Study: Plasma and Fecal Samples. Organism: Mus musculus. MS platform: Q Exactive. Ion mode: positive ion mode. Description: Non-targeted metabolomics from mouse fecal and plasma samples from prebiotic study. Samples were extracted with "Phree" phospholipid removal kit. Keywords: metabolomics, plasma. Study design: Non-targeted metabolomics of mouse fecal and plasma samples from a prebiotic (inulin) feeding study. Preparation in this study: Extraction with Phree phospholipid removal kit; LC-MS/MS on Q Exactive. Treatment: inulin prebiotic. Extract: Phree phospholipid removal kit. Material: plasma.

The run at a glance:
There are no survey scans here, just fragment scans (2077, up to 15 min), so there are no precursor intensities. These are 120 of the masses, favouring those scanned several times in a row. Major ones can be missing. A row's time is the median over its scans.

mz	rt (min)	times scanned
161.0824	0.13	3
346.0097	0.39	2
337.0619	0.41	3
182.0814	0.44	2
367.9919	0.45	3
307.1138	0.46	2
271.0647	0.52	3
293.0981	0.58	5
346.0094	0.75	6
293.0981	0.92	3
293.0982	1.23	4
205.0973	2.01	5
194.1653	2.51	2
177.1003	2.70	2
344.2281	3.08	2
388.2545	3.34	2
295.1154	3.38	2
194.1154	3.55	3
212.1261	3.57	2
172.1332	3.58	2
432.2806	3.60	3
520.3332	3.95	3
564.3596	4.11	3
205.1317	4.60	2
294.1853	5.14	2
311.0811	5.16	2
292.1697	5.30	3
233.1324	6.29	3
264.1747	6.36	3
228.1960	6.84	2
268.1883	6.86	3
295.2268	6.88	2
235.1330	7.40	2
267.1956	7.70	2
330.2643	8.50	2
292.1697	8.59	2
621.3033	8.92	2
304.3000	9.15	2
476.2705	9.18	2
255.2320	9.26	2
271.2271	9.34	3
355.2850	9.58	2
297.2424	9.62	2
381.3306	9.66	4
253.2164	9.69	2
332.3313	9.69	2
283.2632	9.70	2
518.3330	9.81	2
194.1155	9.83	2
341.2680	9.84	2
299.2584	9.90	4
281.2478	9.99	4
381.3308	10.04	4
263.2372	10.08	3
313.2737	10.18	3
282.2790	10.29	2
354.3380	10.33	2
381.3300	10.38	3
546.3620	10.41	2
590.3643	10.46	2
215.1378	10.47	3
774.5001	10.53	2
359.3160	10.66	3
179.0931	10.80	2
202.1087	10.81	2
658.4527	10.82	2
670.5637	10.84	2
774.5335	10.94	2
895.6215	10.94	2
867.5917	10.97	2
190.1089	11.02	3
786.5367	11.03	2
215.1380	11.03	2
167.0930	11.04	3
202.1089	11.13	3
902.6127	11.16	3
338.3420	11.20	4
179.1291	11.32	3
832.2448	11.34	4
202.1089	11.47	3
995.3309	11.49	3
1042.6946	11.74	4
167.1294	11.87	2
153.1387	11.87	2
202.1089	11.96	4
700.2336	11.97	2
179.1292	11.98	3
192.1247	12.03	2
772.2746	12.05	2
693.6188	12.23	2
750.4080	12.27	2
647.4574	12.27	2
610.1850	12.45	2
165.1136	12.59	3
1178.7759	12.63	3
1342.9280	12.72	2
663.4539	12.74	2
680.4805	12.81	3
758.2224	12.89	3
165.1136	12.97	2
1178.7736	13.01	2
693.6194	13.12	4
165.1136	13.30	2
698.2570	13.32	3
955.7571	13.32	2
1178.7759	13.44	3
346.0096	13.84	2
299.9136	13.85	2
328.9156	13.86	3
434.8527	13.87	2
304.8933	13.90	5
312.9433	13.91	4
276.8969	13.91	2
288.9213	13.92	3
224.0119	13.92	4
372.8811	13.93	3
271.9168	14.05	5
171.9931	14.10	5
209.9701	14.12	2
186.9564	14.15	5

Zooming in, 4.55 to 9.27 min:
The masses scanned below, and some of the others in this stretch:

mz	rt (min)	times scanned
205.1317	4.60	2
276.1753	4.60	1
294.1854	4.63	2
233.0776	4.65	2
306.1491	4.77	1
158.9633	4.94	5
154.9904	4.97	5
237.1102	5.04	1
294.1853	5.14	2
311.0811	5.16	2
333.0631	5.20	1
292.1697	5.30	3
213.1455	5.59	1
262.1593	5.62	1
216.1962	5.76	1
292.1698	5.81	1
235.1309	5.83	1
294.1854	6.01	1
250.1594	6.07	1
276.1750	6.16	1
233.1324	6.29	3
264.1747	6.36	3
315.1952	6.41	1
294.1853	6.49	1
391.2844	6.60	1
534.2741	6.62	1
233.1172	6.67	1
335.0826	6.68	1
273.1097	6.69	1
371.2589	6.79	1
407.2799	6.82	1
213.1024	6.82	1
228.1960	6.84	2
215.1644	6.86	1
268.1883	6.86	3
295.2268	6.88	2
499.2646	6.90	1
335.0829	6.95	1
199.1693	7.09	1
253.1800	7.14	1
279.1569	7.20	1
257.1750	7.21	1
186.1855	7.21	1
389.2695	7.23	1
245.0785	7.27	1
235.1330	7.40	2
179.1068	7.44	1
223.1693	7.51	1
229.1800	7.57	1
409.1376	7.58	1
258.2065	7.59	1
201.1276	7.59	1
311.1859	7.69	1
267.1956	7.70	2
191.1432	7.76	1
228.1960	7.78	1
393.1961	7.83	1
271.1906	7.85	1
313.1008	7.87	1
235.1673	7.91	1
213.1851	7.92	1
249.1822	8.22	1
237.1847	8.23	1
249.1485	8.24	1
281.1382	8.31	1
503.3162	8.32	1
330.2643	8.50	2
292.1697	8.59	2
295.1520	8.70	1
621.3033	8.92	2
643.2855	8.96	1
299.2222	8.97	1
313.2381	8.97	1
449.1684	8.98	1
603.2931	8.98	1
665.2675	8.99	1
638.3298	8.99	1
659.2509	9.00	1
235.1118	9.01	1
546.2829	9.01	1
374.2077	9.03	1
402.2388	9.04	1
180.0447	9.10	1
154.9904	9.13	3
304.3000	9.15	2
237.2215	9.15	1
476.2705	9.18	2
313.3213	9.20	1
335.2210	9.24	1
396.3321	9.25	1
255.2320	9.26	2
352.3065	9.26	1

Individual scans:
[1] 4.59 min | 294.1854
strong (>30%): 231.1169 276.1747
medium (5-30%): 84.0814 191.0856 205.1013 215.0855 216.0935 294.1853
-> [M+H]+ of C20H23NO, probably E-10-Hydroxyamitriptyline, CN(C)CCC=C1c2ccccc2CC(O)c2ccccc21. Likely class: Dibenzocycloheptenes.
Assigned peaks:
  84.0814 C5H10N+
  191.0856 C15H11+
  205.1013 C16H13+ (C4H11NO lost)
  216.0935 C17H12+•
  231.1169 C18H15+
  276.1747 C20H22N+ (H2O lost)
  294.1853 C20H24NO+ (precursor)
Candidates for C20H23NO [M+H]+, with the chance of each:
  E-10-Hydroxyamitriptyline, CN(C)CCC=C1c2ccccc2CC(O)c2ccccc21, p=0.74
  CN(C)CCCC1(O)C=c2ccccc2=Cc2ccccc21, p=0.04
  CN(C)CCCC1(O)c2ccccc2C=Cc2ccccc21, p=0.04
  not listed, p=0.18

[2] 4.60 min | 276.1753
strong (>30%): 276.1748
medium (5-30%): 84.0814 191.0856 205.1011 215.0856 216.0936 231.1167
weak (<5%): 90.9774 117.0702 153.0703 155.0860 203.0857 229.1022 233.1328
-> Elutes with scan 1, and the two masses fit one molecule, C20H23NO, as [M+H]+ there and [M+H-H2O]+ here. Going by this scan only: Likely cyclobenzaprine, CN(C)CCC=C1c2ccccc2C=Cc2ccccc21 or a close isomer (C20H21N, [M+H]+). Likely class: Dibenzocycloheptenes.
Assigned peaks:
  84.0814 C5H10N+
  117.0702 C9H9+
  153.0703 C12H9+
  155.0860 C12H11+
  191.0856 C15H11+ (C5H11N lost)
  203.0857 C16H11+ (C4H11N lost)
  205.1011 C16H13+ (C4H9N lost)
  216.0936 C17H12+•
  231.1167 C18H15+ (C2H7N lost)
  233.1328 C18H17+ (C2H5N lost)
  276.1748 C20H22N+ (precursor)
Candidates for C20H21N [M+H]+, with the chance of each:
  cyclobenzaprine, CN(C)CCC=C1c2ccccc2C=Cc2ccccc21, p=0.43
  not listed, p=0.57

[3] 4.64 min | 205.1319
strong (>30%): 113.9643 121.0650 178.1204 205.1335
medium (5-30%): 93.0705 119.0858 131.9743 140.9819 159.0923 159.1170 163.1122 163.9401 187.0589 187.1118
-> Best ion formula, uncertain: C10H18N2NaO+. A better scan would help confirm this.

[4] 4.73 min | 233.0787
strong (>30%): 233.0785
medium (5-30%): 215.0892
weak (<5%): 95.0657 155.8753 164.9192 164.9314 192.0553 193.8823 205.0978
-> Best ion formula, uncertain: C11H14NaO4+. A better scan would help confirm this.

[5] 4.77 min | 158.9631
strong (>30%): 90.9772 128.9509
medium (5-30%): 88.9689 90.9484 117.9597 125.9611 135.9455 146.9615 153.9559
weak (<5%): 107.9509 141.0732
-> Likely salt cluster ion.

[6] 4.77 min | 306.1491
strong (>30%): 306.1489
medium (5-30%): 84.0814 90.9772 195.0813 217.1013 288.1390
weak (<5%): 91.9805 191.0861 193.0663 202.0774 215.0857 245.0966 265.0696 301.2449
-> Best ion formula, uncertain: C20H20NO2+. This ion alone may not settle the call.
Assigned peaks:
  84.0814 C5H10N+
  191.0861 C15H11+
  195.0813 C14H11O+
  202.0774 C16H10+•
  215.0857 C17H11+ (C3H9NO2 lost)
  217.1013 C17H13+ (C3H7NO2 lost)
  245.0966 C18H13O+ (C2H7NO lost)
  288.1390 C20H18NO+ (H2O lost)
  306.1489 C20H20NO2+ (precursor)

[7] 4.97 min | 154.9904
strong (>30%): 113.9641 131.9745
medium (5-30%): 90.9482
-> Likely inorganic or metal-containing ion.

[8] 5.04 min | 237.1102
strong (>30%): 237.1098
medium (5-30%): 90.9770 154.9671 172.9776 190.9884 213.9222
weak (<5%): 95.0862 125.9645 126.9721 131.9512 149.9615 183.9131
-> Best ion formula, uncertain: C11H18NaO4+. A better scan would help confirm this.

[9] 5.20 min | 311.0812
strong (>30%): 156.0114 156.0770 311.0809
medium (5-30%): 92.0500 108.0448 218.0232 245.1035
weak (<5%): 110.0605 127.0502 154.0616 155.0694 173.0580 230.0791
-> [M+H]+ of Sulfadimethoxine (C12H14N4O4S); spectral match. COc1cc(NS(=O)(=O)c2ccc(N)cc2)nc(OC)n1. (Benzenoids > Benzene and substituted derivatives).
Assigned peaks:
  92.0500 C6H6N+ (piece *c1ccc(N)cc1)
  108.0448 C6H6NO+
  110.0605 C6H8NO+
  127.0502 C5H7N2O2+
  154.0616 C6H8N3O2+ (piece *Nc1cc(OC)nc(OC)n1)
  156.0114 C6H6NO2S+ (piece *S(=O)(=O)c1ccc(N)cc1)
  156.0770 C6H10N3O2+ (piece *Nc1cc(OC)nc(OC)n1)
  218.0232 C6H8N3O4S+ (piece *S(=O)(=O)Nc1cc(OC)nc(OC)n1)
  245.1035 C12H13N4O2+ (H2O2S lost)
  311.0809 C12H15N4O4S+ (precursor)

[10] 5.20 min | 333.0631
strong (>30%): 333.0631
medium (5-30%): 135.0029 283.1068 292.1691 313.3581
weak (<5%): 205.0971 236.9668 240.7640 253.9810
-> Comes out with scan 9, and together they fit one molecule, C12H14N4O4S, as [M+H]+ there and [M+Na]+ here. The ion is then C12H14N4NaO4S+.

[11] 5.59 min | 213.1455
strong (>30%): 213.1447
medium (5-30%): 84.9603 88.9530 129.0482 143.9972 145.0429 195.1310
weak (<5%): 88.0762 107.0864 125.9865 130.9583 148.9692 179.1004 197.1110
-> Unassigned.

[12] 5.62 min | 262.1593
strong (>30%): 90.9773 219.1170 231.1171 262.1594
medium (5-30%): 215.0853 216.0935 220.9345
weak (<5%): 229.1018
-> Ion formula C19H20N+; adduct and structure open.
Assigned peaks:
  216.0935 C17H12+•
  219.1170 C17H15+ (C2H5N lost)
  231.1171 C18H15+ (CH5N lost)
  262.1594 C19H20N+ (precursor)

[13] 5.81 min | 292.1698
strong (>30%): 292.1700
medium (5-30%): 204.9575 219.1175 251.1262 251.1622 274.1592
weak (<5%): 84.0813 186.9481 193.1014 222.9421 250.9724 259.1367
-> Ion formula C20H22NO+; adduct and structure open.

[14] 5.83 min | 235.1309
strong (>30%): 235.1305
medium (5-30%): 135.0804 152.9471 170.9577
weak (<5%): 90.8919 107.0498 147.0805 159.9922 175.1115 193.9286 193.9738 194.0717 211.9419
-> Ion formula C12H20NaO3+; adduct and structure open. This ion alone may not settle the call.

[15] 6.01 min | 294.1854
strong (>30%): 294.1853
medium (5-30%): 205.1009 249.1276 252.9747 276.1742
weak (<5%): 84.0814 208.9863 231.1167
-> Ion formula C20H24NO+; adduct and structure open.

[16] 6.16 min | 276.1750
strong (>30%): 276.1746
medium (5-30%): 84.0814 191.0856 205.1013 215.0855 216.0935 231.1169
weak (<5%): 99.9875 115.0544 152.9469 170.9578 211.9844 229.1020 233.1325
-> Likely cyclobenzaprine, CN(C)CCC=C1c2ccccc2C=Cc2ccccc21 or a close isomer (C20H21N, [M+H]+). Likely class: Dibenzocycloheptenes.
Assigned peaks:
  84.0814 C5H10N+
  115.0544 C9H7+
  191.0856 C15H11+ (C5H11N lost)
  205.1013 C16H13+ (C4H9N lost)
  216.0935 C17H12+•
  231.1169 C18H15+ (C2H7N lost)
  233.1325 C18H17+ (C2H5N lost)
  276.1746 C20H22N+ (precursor)
Candidates for C20H21N [M+H]+, with the chance of each:
  cyclobenzaprine, CN(C)CCC=C1c2ccccc2C=Cc2ccccc21, p=0.37
  not listed, p=0.63

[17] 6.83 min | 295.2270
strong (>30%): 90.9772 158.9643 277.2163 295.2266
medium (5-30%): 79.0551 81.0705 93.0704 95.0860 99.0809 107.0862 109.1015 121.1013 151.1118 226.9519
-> Ion formula C18H31O3+; adduct and structure open.
Assigned peaks:
  79.0551 C6H7+
  81.0705 C6H9+
  93.0704 C7H9+
  95.0860 C7H11+
  99.0809 C6H11O+
  107.0862 C8H11+
  109.1015 C8H13+
  121.1013 C9H13+
  151.1118 C10H15O+
  277.2163 C18H29O2+ (H2O lost)
  295.2266 C18H31O3+ (precursor)

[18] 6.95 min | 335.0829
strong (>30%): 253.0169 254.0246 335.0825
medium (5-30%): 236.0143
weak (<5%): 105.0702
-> Tentative formulas, best first: C13H20ClN2O4S+ 0.11.

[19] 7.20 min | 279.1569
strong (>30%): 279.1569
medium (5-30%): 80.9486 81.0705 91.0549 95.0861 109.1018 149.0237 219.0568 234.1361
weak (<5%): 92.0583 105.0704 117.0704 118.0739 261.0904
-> Ion formula C14H24NaO4+; adduct and structure open. This ion alone may not settle the call.

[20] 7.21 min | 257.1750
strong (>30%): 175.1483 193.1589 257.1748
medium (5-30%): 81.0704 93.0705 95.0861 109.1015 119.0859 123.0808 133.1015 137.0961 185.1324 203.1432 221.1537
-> A weak lead: FA 14:2;O2, C14H24O4, [M+H]+.
Assigned peaks:
  81.0704 C6H9+
  93.0705 C7H9+
  95.0861 C7H11+
  109.1015 C8H13+
  119.0859 C9H11+
  123.0808 C8H11O+
  133.1015 C10H13+
  137.0961 C9H13O+
  175.1483 C13H19+
  185.1324 C14H17+
  193.1589 C13H21O+ (CH2O2 + H2O lost)
  203.1432 C14H19O+ (3 H2O lost)
  221.1537 C14H21O2+ (2 H2O lost)
  257.1748 C14H25O4+ (precursor)

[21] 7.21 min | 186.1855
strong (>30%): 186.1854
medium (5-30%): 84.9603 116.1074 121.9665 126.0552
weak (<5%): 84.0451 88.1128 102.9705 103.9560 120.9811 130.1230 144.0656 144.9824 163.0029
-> Best ion formula, uncertain: C11H24NO+.

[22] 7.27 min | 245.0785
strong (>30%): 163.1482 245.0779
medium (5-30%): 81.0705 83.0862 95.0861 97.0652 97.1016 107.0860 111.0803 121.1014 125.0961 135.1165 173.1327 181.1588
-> By mass alone: 125.0961 C8H13O+, 121.1014 C9H13+, 111.0803 C7H11O+, 107.0860 C8H11+, 97.0652 C6H9O+, 95.0861 C7H11+, 83.0862 C6H11+, 81.0705 C6H9+.

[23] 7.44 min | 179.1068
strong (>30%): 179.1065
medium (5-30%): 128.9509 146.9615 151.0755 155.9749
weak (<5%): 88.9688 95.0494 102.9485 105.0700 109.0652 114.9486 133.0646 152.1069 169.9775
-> Likely formula C11H14O2 ([M+H]+, ion C11H15O2+).

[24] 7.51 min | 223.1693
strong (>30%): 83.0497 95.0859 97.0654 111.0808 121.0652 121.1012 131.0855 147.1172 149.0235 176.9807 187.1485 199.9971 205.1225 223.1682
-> Neutral losses: 2 H2O to 187.1485. By mass alone: 147.1172 C11H15+, 121.1012 C9H13+, 121.0652 C8H9O+, 111.0808 C7H11O+, 97.0654 C6H9O+, 95.0859 C7H11+, 83.0497 C5H7O+.

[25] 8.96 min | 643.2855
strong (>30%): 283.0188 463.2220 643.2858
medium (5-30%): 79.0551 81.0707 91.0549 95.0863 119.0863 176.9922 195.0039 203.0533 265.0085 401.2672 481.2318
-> [M+Na]+ of LPI 20:4, C29H49O12P.
Assigned peaks:
  79.0551 C6H7+
  81.0707 C6H9+
  91.0549 C7H7+
  95.0863 C7H11+
  119.0863 C9H11+
  176.9922 C3H7NaO5P+
  195.0039 C3H9NaO6P+
  203.0533 C6H12NaO6+
  265.0085 C6H11NaO8P+
  283.0188 C6H13NaO9P+
  463.2220 C23H37NaO6P+
  643.2858 C29H49NaO12P+ (precursor)

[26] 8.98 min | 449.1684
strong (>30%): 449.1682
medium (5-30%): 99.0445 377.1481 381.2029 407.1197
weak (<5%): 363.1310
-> Best ion formula, uncertain: C23H26N2NaO6+.
Assigned peaks:
  99.0445 C5H7O2+
  377.1481 C20H22N2NaO4+ (C3H4O2 lost)
  449.1682 C23H26N2NaO6+ (precursor)

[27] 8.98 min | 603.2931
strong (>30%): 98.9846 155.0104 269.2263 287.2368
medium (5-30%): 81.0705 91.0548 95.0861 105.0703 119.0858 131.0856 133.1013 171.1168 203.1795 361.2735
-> Best ion formula, uncertain: C29H48O11P+.
Assigned peaks:
  81.0705 C6H9+
  91.0548 C7H7+
  95.0861 C7H11+
  98.9846 H4O4P+
  105.0703 C8H9+
  119.0858 C9H11+
  131.0856 C10H11+
  133.1013 C10H13+
  155.0104 C3H8O5P+
  171.1168 C13H15+
  203.1795 C15H23+
  269.2263 C20H29+
  287.2368 C20H31O+
  361.2735 C23H37O3+

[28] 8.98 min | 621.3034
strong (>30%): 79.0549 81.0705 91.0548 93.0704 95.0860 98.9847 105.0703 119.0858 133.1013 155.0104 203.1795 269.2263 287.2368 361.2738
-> Comes out with scan 25, and together they fit one molecule, C29H49O12P, as [M+Na]+ there and [M+H]+ here. A weak lead: LPI 20:4, C29H49O12P, [M+H]+.
Assigned peaks:
  79.0549 C6H7+
  81.0705 C6H9+
  91.0548 C7H7+
  93.0704 C7H9+
  95.0860 C7H11+
  98.9847 H4O4P+
  105.0703 C8H9+
  119.0858 C9H11+
  133.1013 C10H13+
  155.0104 C3H8O5P+
  203.1795 C15H23+
  269.2263 C20H29+
  287.2368 C20H31O+
  361.2738 C23H37O3+

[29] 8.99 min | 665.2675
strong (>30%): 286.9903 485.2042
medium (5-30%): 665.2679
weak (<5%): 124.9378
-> Appears at about the same time as scan 25, and the two masses fit one molecule, C29H49O12P, as [M+Na]+ there and [M+2Na-H]+ here. Without that clue: Tentative formulas, best first: C30H41N4O13+ 0.10. Neutral losses: C6H12O6 to 485.2042.

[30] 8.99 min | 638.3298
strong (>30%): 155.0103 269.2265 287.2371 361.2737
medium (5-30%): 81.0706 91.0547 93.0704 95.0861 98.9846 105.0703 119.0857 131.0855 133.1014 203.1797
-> Elutes with scan 25, and together they fit one molecule, C29H49O12P, as [M+Na]+ there and [M+NH4]+ here. A weak lead: LPI 20:4, C29H49O12P, [M+NH4]+.
Assigned peaks:
  81.0706 C6H9+
  91.0547 C7H7+
  93.0704 C7H9+
  95.0861 C7H11+
  98.9846 H4O4P+
  105.0703 C8H9+
  119.0857 C9H11+
  131.0855 C10H11+
  133.1014 C10H13+
  155.0103 C3H8O5P+
  203.1797 C15H23+
  269.2265 C20H29+
  287.2371 C20H31O+
  361.2737 C23H37O3+

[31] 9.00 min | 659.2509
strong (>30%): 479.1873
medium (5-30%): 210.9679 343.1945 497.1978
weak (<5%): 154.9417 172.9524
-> Neutral losses: C6H10O5 to 497.1978, C6H12O6 to 479.1873.

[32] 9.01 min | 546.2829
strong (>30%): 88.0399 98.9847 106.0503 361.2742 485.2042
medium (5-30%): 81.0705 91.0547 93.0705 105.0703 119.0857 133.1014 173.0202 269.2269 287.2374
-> A weak lead: LPS 20:4, C26H44NO9P, [M+H]+.
Assigned peaks:
  81.0705 C6H9+
  88.0399 C3H6NO2+
  91.0547 C7H7+
  93.0705 C7H9+
  98.9847 H4O4P+
  105.0703 C8H9+
  106.0503 C3H8NO3+
  119.0857 C9H11+
  133.1014 C10H13+
  269.2269 C20H29+
  287.2374 C20H31O+
  361.2742 C23H37O3+

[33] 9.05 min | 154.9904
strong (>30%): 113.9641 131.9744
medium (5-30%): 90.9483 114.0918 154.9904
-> Likely inorganic or metal-containing ion.

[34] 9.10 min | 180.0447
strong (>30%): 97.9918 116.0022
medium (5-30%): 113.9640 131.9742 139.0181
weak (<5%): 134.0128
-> Likely calcium adduct ion: CaC6H10N3O+.

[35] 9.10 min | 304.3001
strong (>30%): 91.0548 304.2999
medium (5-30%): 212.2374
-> [M]+ of C21H38N: Benzododecinium, CCCCCCCCCCCC[N+](C)(C)Cc1ccccc1, or an isomer much like it. Likely class: Benzene and substituted derivatives.
Assigned peaks:
  91.0548 C7H7+
  212.2374 C14H30N+ (C7H8 lost)
  304.2999 C21H38N+ (precursor)

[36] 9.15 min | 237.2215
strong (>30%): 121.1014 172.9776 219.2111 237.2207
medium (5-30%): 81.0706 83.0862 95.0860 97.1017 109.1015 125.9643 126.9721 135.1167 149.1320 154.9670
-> Ion formula C16H29O+; adduct and structure open.
Assigned peaks:
  81.0706 C6H9+
  83.0862 C6H11+
  95.0860 C7H11+
  97.1017 C7H13+
  109.1015 C8H13+
  121.1014 C9H13+
  135.1167 C10H15+
  149.1320 C11H17+ (C5H12O lost)
  219.2111 C16H27+ (H2O lost)
  237.2207 C16H29O+ (precursor)

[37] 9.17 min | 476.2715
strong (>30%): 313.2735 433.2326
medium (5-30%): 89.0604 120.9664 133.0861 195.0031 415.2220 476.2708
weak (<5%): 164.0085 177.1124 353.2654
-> Best ion formula, uncertain: C20H38N5O8+. The call may need more than this one scan.

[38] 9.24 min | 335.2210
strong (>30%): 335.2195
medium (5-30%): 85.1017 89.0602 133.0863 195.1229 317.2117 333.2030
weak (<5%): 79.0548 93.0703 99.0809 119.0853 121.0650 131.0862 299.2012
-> Tentative formulas, best first: C20H31O4+ 0.89. Assuming C20H31O4+: fragments: 317.2117 C20H29O3+, 299.2012 C20H27O2+, 131.0862 C10H11+, 121.0650 C8H9O+, 119.0853 C9H11+, 99.0809 C6H11O+, 93.0703 C7H9+, 85.1017 C6H13+, 79.0548 C6H7+. Neutral losses: H2O to 317.2117, 2 H2O to 299.2012.

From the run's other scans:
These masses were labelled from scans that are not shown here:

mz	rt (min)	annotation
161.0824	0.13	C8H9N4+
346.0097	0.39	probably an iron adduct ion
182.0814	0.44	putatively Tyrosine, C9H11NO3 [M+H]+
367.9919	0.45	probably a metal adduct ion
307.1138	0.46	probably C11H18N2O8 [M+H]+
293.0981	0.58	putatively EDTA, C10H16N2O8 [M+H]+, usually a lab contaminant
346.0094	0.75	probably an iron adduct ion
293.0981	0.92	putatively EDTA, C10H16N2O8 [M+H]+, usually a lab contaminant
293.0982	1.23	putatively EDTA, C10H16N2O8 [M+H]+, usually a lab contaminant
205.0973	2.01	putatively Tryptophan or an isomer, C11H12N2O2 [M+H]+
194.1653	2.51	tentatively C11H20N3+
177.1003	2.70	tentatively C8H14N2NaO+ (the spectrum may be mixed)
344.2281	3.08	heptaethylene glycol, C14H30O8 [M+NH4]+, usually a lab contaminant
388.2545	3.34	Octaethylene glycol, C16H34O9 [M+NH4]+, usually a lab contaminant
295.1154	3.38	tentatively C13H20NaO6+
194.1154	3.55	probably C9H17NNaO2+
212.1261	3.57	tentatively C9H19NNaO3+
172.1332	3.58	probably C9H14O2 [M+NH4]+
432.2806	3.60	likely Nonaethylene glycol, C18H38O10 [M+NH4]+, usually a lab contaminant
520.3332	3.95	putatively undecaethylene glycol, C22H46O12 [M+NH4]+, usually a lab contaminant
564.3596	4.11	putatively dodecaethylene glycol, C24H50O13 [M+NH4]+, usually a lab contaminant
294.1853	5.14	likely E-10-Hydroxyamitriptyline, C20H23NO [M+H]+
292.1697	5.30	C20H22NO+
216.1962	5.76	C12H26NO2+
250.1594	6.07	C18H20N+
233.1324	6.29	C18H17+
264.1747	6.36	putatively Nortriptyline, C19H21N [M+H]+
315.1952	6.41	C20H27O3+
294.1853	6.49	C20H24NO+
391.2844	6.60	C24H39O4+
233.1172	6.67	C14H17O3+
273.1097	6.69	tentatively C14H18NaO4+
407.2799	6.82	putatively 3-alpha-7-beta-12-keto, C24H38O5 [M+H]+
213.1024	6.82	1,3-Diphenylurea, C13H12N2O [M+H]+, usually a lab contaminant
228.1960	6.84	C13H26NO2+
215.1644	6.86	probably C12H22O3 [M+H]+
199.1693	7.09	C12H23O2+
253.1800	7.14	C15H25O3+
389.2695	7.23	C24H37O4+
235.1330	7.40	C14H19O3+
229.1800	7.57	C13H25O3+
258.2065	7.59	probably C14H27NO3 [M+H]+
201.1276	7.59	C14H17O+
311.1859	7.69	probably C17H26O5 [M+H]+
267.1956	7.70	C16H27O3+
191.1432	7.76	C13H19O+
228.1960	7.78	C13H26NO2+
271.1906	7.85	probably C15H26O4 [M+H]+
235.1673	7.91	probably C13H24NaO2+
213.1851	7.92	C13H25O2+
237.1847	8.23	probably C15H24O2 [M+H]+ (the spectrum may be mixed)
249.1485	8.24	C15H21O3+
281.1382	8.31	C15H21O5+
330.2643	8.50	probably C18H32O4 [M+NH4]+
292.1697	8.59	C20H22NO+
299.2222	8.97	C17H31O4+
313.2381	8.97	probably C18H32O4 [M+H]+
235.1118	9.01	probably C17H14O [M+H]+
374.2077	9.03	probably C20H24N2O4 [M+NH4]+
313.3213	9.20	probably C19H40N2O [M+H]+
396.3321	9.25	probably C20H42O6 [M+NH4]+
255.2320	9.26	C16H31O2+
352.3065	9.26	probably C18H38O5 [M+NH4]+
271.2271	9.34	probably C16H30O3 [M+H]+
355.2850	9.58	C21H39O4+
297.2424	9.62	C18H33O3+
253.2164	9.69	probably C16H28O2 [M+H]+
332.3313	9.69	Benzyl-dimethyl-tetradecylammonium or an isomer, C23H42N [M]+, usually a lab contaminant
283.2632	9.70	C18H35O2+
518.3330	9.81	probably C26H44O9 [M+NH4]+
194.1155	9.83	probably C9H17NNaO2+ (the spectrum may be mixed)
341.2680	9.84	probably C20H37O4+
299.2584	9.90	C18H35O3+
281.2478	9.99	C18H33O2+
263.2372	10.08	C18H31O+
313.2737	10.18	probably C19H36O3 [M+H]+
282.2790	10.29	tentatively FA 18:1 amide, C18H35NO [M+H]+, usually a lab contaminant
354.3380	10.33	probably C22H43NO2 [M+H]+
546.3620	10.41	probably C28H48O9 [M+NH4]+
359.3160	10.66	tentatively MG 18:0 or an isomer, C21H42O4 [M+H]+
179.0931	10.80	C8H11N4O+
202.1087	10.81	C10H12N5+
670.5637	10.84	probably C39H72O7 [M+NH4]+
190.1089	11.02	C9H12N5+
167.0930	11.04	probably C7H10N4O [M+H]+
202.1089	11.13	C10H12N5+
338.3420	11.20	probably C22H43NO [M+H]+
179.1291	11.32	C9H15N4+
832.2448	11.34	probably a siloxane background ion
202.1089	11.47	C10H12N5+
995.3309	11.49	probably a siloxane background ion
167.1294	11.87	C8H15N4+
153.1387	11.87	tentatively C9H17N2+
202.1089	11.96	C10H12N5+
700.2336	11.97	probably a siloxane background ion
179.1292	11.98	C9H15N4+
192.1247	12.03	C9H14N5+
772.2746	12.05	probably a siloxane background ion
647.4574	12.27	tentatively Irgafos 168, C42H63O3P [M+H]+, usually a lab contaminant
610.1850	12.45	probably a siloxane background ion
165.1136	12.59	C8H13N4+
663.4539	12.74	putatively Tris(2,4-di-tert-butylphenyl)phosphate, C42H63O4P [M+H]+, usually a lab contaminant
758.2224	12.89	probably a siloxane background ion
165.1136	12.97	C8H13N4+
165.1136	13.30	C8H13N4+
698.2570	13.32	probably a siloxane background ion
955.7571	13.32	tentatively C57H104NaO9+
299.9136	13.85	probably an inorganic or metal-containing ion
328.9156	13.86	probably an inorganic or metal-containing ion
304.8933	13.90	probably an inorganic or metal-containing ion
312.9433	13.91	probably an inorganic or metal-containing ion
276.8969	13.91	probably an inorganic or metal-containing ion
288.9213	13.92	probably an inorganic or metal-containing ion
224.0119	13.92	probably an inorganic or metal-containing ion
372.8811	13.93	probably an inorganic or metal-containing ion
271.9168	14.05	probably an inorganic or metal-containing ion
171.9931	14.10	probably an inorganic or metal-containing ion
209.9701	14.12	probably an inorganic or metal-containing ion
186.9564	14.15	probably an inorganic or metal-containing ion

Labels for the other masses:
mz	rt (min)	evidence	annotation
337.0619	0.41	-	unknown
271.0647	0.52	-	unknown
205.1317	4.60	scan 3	tentatively C10H18N2NaO+
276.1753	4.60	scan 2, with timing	likely cyclobenzaprine or an isomer, C20H21N [M+H]+, though it may just be [M+H-H2O]+ of the molecule that gives 294.1854 (likely E-10-Hydroxyamitriptyline)
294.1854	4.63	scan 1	likely E-10-Hydroxyamitriptyline, C20H23NO [M+H]+
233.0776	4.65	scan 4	tentatively C11H14NaO4+
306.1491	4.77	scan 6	tentatively C20H20NO2+
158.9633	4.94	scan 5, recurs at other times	probably a salt cluster ion (perhaps background, or a peak's tail)
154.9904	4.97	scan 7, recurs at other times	probably an inorganic or metal-containing ion (perhaps background, or a peak's tail)
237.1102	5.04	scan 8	tentatively C11H18NaO4+
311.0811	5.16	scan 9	putatively Sulfadimethoxine, C12H14N4O4S [M+H]+, often an added standard
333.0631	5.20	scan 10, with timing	probably [M+Na]+ of the molecule that gives 311.0811 (putatively Sulfadimethoxine), often an added standard
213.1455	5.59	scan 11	unknown
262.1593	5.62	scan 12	C19H20N+
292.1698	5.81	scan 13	probably C20H22NO+
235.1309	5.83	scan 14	probably C12H20NaO3+
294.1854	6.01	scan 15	probably C20H24NO+
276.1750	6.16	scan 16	likely cyclobenzaprine or an isomer, C20H21N [M+H]+
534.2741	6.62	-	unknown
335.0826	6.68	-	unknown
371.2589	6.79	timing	probably [M+H-2H2O]+ of the molecule that gives 407.2799 (putatively 3-alpha-7-beta-12-keto)
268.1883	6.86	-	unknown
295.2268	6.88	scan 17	C18H31O3+
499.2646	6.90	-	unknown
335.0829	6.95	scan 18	unknown
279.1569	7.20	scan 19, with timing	probably [M+Na]+ of the molecule that gives 257.1750 (tentatively FA 14:2;O2)
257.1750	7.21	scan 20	tentatively FA 14:2;O2, C14H24O4 [M+H]+
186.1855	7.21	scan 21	tentatively C11H24NO+
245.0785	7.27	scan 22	unknown
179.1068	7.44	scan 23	probably C11H14O2 [M+H]+
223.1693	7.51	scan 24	unknown
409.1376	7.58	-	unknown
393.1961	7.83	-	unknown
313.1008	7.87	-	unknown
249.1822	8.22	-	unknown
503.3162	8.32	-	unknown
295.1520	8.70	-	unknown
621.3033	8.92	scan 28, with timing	probably [M+H]+ of the molecule that gives 643.2855 (LPI 20:4)
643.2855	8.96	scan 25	LPI 20:4, C29H49O12P [M+Na]+
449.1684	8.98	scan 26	tentatively C23H26N2NaO6+
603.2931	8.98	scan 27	tentatively C29H48O11P+
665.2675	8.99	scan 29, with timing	probably [M+2Na-H]+ of the molecule that gives 643.2855 (LPI 20:4)
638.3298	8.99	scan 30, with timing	probably [M+NH4]+ of the molecule that gives 643.2855 (LPI 20:4)
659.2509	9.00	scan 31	unknown
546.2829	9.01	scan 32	tentatively LPS 20:4, C26H44NO9P [M+H]+
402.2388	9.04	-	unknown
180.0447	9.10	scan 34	probably a calcium adduct ion
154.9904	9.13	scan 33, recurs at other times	probably an inorganic or metal-containing ion (perhaps background, or a peak's tail)
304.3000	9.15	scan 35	Benzododecinium or an isomer, C21H38N [M]+, usually a lab contaminant
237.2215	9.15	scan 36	C16H29O+
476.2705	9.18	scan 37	tentatively C20H38N5O8+
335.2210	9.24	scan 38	unknown
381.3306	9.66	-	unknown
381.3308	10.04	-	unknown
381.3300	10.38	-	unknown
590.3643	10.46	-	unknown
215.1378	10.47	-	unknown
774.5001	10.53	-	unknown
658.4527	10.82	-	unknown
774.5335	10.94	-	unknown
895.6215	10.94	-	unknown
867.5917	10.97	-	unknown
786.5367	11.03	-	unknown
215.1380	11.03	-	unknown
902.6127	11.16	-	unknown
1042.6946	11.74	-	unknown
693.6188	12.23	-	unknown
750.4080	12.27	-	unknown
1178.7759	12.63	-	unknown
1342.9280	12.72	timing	probably [2M+NH4]+ of the molecule that gives 663.4539 (putatively Tris(2,4-di-tert-butylphenyl)phosphate), usually a lab contaminant
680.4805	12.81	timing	probably [M+NH4]+ of the molecule that gives 663.4539 (putatively Tris(2,4-di-tert-butylphenyl)phosphate), usually a lab contaminant
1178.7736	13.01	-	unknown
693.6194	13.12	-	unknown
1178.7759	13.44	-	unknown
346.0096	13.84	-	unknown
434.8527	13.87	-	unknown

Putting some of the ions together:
- At 5.16 min, 2 masses probably come from one molecule, putatively Sulfadimethoxine (C12H14N4O4S), often an added standard: 311.0811 [M+H]+ and 333.0631 [M+Na]+.
- At 6.82 min, 2 masses probably come from one molecule, putatively 3-alpha-7-beta-12-keto (C24H38O5): 407.2799 [M+H]+ and 371.2589 [M+H-2H2O]+.
- At 7.21 min, 2 masses probably come from one molecule, tentatively FA 14:2;O2 (C14H24O4): 257.1750 [M+H]+ and 279.1569 [M+Na]+.
- At 8.96 min, 4 masses probably come from one molecule, LPI 20:4 (C29H49O12P): 643.2855 [M+Na]+, 621.3033 [M+H]+, 638.3298 [M+NH4]+ and 665.2675 [M+2Na-H]+.
- At 12.74 min, 3 masses probably come from one molecule, putatively Tris(2,4-di-tert-butylphenyl)phosphate (C42H63O4P), usually a lab contaminant: 663.4539 [M+H]+, 680.4805 [M+NH4]+ and 1342.9280 [2M+NH4]+.